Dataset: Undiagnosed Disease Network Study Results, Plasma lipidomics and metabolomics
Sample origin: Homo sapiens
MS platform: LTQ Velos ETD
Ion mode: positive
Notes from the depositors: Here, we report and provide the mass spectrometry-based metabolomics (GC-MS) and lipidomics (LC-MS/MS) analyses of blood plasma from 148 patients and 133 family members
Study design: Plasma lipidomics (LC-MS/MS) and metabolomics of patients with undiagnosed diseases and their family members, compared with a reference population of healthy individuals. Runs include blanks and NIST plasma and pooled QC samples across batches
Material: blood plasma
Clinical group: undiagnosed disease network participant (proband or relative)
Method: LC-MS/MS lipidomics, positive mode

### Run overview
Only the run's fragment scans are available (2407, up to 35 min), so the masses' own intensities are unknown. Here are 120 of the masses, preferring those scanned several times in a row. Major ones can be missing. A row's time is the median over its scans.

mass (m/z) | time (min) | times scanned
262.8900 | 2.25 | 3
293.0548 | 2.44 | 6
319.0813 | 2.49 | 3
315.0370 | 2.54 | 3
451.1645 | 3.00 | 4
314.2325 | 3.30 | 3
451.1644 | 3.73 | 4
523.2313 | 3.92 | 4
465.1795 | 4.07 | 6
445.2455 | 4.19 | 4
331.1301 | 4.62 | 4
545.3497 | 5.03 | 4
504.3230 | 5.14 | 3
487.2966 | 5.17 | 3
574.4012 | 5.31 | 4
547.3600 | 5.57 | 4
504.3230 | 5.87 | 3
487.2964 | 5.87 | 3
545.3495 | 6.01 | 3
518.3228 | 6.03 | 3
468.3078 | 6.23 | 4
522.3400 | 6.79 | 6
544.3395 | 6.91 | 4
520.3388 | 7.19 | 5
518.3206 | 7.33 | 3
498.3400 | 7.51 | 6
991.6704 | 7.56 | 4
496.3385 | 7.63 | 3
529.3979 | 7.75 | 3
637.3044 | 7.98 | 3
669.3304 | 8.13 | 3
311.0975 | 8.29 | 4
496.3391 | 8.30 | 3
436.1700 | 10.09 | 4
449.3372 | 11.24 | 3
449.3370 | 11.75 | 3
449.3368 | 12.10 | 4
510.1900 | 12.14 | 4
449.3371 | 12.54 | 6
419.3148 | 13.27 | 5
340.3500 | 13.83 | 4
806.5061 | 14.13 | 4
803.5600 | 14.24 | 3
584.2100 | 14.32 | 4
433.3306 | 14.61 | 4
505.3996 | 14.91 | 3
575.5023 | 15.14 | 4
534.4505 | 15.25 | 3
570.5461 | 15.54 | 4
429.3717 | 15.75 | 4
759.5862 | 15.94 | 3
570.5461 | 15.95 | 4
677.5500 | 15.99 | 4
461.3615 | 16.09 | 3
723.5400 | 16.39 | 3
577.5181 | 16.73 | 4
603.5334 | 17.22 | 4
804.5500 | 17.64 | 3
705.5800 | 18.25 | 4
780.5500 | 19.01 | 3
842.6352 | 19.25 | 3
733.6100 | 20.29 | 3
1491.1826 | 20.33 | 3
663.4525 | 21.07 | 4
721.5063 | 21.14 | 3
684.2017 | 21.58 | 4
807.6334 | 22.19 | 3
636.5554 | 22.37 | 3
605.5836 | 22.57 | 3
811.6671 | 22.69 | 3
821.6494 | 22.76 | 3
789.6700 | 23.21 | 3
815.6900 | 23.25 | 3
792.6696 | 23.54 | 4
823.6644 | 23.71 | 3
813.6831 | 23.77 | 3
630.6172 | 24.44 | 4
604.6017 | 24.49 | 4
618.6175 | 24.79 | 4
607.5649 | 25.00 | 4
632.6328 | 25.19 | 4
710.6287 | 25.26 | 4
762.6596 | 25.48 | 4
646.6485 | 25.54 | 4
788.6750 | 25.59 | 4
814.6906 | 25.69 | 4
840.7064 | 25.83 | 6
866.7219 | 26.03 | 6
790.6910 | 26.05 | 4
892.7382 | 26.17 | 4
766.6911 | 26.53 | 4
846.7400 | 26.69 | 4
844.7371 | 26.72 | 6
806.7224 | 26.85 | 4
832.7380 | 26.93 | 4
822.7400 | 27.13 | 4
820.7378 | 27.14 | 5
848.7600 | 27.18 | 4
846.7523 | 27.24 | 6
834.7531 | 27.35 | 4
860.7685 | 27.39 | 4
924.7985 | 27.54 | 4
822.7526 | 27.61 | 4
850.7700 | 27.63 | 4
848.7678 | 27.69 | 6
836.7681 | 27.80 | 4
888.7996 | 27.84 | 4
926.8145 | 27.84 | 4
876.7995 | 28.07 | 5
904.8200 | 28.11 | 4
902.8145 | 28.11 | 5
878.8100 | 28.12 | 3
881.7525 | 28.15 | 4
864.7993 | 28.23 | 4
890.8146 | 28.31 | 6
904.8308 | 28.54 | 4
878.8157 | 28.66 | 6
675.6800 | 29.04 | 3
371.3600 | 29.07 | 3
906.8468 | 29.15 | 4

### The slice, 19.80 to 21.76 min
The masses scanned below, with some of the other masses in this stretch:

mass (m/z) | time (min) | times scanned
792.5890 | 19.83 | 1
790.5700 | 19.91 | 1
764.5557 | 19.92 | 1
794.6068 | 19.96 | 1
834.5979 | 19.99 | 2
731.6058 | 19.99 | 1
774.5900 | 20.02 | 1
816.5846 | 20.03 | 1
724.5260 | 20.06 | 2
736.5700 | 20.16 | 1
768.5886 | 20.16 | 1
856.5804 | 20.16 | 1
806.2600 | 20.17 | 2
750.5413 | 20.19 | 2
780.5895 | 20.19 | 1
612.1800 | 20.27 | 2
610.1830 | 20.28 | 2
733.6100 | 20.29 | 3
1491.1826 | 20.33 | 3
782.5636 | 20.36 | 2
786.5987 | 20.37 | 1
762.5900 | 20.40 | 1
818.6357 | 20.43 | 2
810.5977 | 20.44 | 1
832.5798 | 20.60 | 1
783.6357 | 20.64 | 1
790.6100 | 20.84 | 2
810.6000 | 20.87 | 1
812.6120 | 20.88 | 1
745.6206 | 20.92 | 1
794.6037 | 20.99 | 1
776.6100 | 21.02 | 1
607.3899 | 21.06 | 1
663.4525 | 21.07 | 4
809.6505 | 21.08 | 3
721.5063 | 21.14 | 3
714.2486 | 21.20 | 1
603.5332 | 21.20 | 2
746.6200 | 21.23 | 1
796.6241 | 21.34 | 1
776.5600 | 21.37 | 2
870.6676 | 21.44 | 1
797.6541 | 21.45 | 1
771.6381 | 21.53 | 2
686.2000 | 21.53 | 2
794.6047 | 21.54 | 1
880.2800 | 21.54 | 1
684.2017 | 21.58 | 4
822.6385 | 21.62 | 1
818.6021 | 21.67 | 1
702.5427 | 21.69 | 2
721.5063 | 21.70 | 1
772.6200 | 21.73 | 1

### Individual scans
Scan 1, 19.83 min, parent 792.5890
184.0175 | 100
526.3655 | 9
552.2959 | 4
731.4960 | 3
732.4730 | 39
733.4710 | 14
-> Best ion formula, uncertain: C46H83NO7P+. A better scan would help confirm this.

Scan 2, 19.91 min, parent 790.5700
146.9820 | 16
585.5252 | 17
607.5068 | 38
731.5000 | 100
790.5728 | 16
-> Losses from the precursor: C3H9N to 731.5000. Assigned ions: 731.5000 C41H73NaO7P+, 585.5252 C39H69O3+, 146.9820 C2H5NaO4P+. Likely formula C44H82NO7P ([M+Na]+, ion C44H82NNaO7P+). Confidence 0.77. Likely class: Glycerophospholipids.

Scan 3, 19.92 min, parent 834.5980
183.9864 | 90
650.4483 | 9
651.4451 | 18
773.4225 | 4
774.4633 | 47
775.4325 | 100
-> Best ion formula, uncertain: C48H85NO8P+. A better scan would help confirm this. Some main peaks are unassigned, so the spectrum may be mixed.

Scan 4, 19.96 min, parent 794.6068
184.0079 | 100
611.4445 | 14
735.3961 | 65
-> A weak lead: PC 38:3, C46H86NO8P, [M+H-H2O]+. A better scan would help confirm this. Confidence 0.67.

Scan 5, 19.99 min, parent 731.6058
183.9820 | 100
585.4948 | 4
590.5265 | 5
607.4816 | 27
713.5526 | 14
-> Best ion formula, uncertain: C41H84N2O6P+. A better scan would help confirm this. Some main peaks are unassigned, so the spectrum may be mixed.

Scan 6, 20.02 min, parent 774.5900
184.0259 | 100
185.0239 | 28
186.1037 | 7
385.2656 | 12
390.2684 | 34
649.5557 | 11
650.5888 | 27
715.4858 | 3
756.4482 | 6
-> Best ion formula, uncertain: C46H80NO8+. A better scan would help confirm this. Some main peaks are unassigned, so the spectrum may be mixed.

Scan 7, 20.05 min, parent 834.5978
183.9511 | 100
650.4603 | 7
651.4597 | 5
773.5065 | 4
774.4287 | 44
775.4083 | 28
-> Best ion formula, uncertain: C48H85NO8P+. A better scan would help confirm this. Some main peaks are unassigned, so the spectrum may be mixed.

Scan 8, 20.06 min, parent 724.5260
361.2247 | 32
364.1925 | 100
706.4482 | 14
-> Best ion formula, uncertain: C41H75NO7P+. A better scan would help confirm this.

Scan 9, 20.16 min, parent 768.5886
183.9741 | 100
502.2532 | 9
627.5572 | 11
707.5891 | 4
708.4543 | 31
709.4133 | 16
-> Best ion formula, uncertain: C44H83NO7P+. Some main peaks are unassigned, so the spectrum may be mixed.

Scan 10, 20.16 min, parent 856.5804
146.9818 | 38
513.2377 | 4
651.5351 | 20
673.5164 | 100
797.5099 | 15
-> Losses from the precursor: C3H9N to 797.5099. A weak lead: PC 40:6, C48H84NO8P, [M+Na]+. Confidence 0.61.

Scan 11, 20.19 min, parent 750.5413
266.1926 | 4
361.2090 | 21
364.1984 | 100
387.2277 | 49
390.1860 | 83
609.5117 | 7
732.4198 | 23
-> The ion is C43H77NO7P+. A better scan would help confirm this.

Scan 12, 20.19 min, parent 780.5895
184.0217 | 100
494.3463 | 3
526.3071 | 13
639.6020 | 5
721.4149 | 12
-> Best ion formula, uncertain: C45H83NO7P+. Some main peaks are unassigned, so the spectrum may be mixed.

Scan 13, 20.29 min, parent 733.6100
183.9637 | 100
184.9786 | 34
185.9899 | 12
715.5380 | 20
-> Formula candidates: C42H86O7P+ 0.19. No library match.

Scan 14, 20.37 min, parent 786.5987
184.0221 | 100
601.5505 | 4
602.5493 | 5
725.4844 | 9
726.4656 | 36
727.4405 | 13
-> Best ion formula, uncertain: C44H85NO8P+.

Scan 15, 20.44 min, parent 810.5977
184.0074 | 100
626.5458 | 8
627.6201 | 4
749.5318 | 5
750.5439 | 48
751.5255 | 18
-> Losses from the precursor: C3H9N to 751.5255. Best ion formula, uncertain: C46H85NO8P+. A better scan would help confirm this. Confidence 0.55.

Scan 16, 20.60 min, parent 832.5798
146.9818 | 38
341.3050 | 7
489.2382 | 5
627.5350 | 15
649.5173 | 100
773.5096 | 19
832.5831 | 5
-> Losses from the precursor: C3H9N to 773.5096. A weak lead: PC 38:4, C46H84NO8P, [M+Na]+. Confidence 0.50.

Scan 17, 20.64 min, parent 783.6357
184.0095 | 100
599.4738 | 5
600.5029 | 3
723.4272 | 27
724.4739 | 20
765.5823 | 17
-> Best ion formula, uncertain: C45H88N2O6P+. A better scan would help confirm this. Some main peaks are unassigned, so the spectrum may be mixed.

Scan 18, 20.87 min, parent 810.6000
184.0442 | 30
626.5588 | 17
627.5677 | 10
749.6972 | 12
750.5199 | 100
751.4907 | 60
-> Best ion formula, uncertain: C46H85NO8P+. A better scan would help confirm this.

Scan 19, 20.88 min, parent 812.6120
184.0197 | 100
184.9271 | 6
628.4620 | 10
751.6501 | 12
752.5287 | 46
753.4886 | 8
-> Best ion formula, uncertain: C44H88NNaO8P+. A better scan would help confirm this.

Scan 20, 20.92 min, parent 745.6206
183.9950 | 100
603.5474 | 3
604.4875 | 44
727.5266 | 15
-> Best ion formula, uncertain: C42H86N2O6P+. A better scan would help confirm this.

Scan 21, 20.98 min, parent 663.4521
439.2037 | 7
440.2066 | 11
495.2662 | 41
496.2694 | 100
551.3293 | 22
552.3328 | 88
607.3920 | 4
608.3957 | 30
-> [M+H]+ of C42H63O4P, probably Tris(2,4-di-tert-butylphenyl)phosphate, CC(C)(C)c1ccc(OP(=O)(Oc2ccc(C(C)(C)C)cc2C(C)(C)C)Oc2ccc(C(C)(C)C)cc2C(C)(C)C)c(C(C)(C)C)c1.

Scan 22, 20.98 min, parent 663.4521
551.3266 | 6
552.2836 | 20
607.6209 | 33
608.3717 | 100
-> The ion is C42H64O4P+. A better scan would help confirm this. Some main peaks are unassigned, so the spectrum may be mixed.

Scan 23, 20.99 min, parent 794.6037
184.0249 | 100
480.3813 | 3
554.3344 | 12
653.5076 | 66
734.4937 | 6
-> Best ion formula, uncertain: C46H85NO7P+. A better scan would help confirm this.

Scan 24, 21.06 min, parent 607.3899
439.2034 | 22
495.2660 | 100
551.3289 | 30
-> Losses from the precursor: C4H8 to 551.3289. Fragments: 551.3289 C34H48O4P+, 495.2660 C30H40O4P+, 439.2034 C26H32O4P+. Likely formula C38H55O4P ([M+H]+, ion C38H56O4P+). Confidence 0.88. Likely class: Organic phosphoric acids and derivatives.
Chance of each structure for C38H55O4P [M+H]+: 0.16 CC(C)(C)c1ccc(OP(=O)(Oc2ccc(C(C)(C)C)cc2C(C)(C)C)Oc2ccc(C(C)(C)C)cc2C(C)(C)C)cc1 (in silico); 0.04 (2-tert-butylphenyl) bis(2,4-ditert-butylphenyl) phosphate, CC(C)(C)c1ccc(OP(=O)(Oc2ccccc2C(C)(C)C)Oc2ccc(C(C)(C)C)cc2C(C)(C)C)c(C(C)(C)C)c1; 0.80 something else

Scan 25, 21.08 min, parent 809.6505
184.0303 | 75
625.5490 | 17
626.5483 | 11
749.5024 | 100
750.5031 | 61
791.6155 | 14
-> Best ion formula, uncertain: C47H90N2O6P+. A better scan would help confirm this. Some main peaks are unassigned, so the spectrum may be mixed.

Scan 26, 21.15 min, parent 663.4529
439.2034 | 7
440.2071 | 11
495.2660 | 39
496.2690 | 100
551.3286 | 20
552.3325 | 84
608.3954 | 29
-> [M+H]+ of C42H63O4P, probably Tris(2,4-di-tert-butylphenyl)phosphate, CC(C)(C)c1ccc(OP(=O)(Oc2ccc(C(C)(C)C)cc2C(C)(C)C)Oc2ccc(C(C)(C)C)cc2C(C)(C)C)c(C(C)(C)C)c1.

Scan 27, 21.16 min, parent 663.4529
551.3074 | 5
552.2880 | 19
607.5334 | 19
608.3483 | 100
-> The ion is C42H64O4P+. A better scan would help confirm this. Some main peaks are unassigned, so the spectrum may be mixed.

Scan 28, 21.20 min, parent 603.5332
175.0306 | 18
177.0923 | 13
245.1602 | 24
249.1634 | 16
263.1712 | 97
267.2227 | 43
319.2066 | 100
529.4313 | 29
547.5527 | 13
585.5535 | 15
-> Best ion formula, uncertain: C39H71O4+. Some main peaks are unassigned, so the spectrum may be mixed.

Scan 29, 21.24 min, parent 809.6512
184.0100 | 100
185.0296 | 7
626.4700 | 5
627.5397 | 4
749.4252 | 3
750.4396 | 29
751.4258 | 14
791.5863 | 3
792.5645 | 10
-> Best ion formula, uncertain: C47H90N2O6P+. A better scan would help confirm this.

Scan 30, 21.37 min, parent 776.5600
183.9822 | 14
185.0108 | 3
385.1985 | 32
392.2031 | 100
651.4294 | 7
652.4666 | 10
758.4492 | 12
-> The ion is C45H79NO7P+. A better scan would help confirm this.

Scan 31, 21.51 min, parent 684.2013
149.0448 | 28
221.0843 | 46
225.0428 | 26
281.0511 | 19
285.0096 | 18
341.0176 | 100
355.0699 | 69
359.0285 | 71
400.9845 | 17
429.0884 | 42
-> Fragments with one fitting formula: 149.0448 C5H9O5+. No confident formula. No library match.

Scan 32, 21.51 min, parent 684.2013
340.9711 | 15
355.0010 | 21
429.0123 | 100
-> Reads as siloxane background ion. A better scan would help confirm this. Confidence 0.93.

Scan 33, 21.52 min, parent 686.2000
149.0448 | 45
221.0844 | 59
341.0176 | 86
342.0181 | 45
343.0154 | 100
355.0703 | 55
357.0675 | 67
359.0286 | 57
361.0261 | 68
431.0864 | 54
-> Fragments with one fitting formula: 149.0448 C5H9O5+. No confident formula. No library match.

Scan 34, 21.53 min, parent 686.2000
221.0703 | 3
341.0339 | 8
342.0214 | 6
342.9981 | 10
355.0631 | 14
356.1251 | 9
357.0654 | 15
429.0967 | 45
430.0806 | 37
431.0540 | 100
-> Reads as siloxane background ion. A better scan would help confirm this. Confidence 0.93.

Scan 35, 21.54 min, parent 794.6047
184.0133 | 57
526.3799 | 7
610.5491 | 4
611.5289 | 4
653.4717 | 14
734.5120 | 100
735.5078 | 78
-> Best ion formula, uncertain: C46H85NO7P+. A better scan would help confirm this. Some main peaks are unassigned, so the spectrum may be mixed.

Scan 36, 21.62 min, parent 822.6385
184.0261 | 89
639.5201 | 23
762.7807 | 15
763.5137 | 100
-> Best ion formula, uncertain: C48H89NO7P+. A better scan would help confirm this. Some main peaks are unassigned, so the spectrum may be mixed.

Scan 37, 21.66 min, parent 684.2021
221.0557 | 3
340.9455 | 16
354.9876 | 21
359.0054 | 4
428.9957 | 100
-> Reads as siloxane background ion. A better scan would help confirm this. Confidence 0.93.

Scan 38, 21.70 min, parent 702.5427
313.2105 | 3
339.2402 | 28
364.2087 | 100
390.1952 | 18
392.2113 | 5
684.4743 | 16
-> Best ion formula, uncertain: C39H77NO7P+. A better scan would help confirm this.

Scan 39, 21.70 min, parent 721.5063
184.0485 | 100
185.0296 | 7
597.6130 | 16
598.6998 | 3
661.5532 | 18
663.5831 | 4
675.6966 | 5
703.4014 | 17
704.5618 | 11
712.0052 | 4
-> Best ion formula, uncertain: C38H73O12+. A better scan would help confirm this. Some main peaks are unassigned, so the spectrum may be mixed.

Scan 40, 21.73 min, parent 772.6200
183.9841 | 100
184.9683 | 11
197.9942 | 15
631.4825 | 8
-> Best ion formula, uncertain: C44H87NO7P+. A better scan would help confirm this. Some main peaks are unassigned, so the spectrum may be mixed.

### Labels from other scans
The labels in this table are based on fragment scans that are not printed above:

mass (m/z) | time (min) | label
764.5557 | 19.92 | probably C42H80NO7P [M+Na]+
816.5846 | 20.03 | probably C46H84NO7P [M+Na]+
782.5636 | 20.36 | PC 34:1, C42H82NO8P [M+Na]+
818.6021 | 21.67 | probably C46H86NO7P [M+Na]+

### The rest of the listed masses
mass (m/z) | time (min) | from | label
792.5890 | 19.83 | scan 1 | tentatively C46H83NO7P+
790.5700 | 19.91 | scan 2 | probably C44H82NO7P [M+Na]+
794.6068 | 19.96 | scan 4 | tentatively PC 38:3, C46H86NO8P [M+H-H2O]+
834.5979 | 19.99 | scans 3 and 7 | tentatively C48H85NO8P+ (the spectrum may be mixed)
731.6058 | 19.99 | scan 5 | tentatively C41H84N2O6P+ (the spectrum may be mixed)
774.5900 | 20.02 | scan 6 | tentatively C46H80NO8+ (the spectrum may be mixed)
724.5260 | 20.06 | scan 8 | tentatively C41H75NO7P+
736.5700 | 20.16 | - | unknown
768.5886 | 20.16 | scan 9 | tentatively C44H83NO7P+ (the spectrum may be mixed)
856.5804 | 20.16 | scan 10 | tentatively PC 40:6, C48H84NO8P [M+Na]+
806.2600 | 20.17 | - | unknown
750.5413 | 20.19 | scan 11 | probably C43H77NO7P+
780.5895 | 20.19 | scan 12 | tentatively C45H83NO7P+ (the spectrum may be mixed)
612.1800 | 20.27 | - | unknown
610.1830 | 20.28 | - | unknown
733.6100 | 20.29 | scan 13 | unknown
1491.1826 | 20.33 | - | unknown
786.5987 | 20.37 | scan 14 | tentatively C44H85NO8P+
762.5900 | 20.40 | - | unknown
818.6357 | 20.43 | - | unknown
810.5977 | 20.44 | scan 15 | tentatively C46H85NO8P+
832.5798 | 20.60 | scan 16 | tentatively PC 38:4, C46H84NO8P [M+Na]+
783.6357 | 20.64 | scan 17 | tentatively C45H88N2O6P+ (the spectrum may be mixed)
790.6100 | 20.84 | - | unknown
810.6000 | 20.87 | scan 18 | tentatively C46H85NO8P+
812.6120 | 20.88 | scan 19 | tentatively C44H88NNaO8P+
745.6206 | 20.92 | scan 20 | tentatively C42H86N2O6P+
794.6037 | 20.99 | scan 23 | tentatively C46H85NO7P+
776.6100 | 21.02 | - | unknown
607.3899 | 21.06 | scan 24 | probably C38H55O4P [M+H]+
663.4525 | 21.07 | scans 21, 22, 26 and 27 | likely Tris(2,4-di-tert-butylphenyl)phosphate, C42H63O4P [M+H]+, usually a lab contaminant
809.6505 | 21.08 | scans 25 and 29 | tentatively C47H90N2O6P+ (the spectrum may be mixed)
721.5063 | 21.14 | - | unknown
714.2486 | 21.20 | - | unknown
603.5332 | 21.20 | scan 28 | tentatively C39H71O4+ (the spectrum may be mixed)
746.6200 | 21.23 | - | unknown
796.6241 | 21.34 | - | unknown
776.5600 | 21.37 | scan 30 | probably C45H79NO7P+
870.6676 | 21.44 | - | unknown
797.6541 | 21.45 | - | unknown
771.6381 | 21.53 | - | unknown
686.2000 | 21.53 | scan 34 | probably a siloxane background ion
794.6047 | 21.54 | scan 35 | tentatively C46H85NO7P+ (the spectrum may be mixed)
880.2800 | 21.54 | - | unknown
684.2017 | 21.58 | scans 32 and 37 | probably a siloxane background ion
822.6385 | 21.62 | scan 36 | tentatively C48H89NO7P+ (the spectrum may be mixed)
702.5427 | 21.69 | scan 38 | tentatively C39H77NO7P+
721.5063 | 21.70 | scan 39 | tentatively C38H73O12+ (the spectrum may be mixed)
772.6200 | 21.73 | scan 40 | tentatively C44H87NO7P+ (the spectrum may be mixed)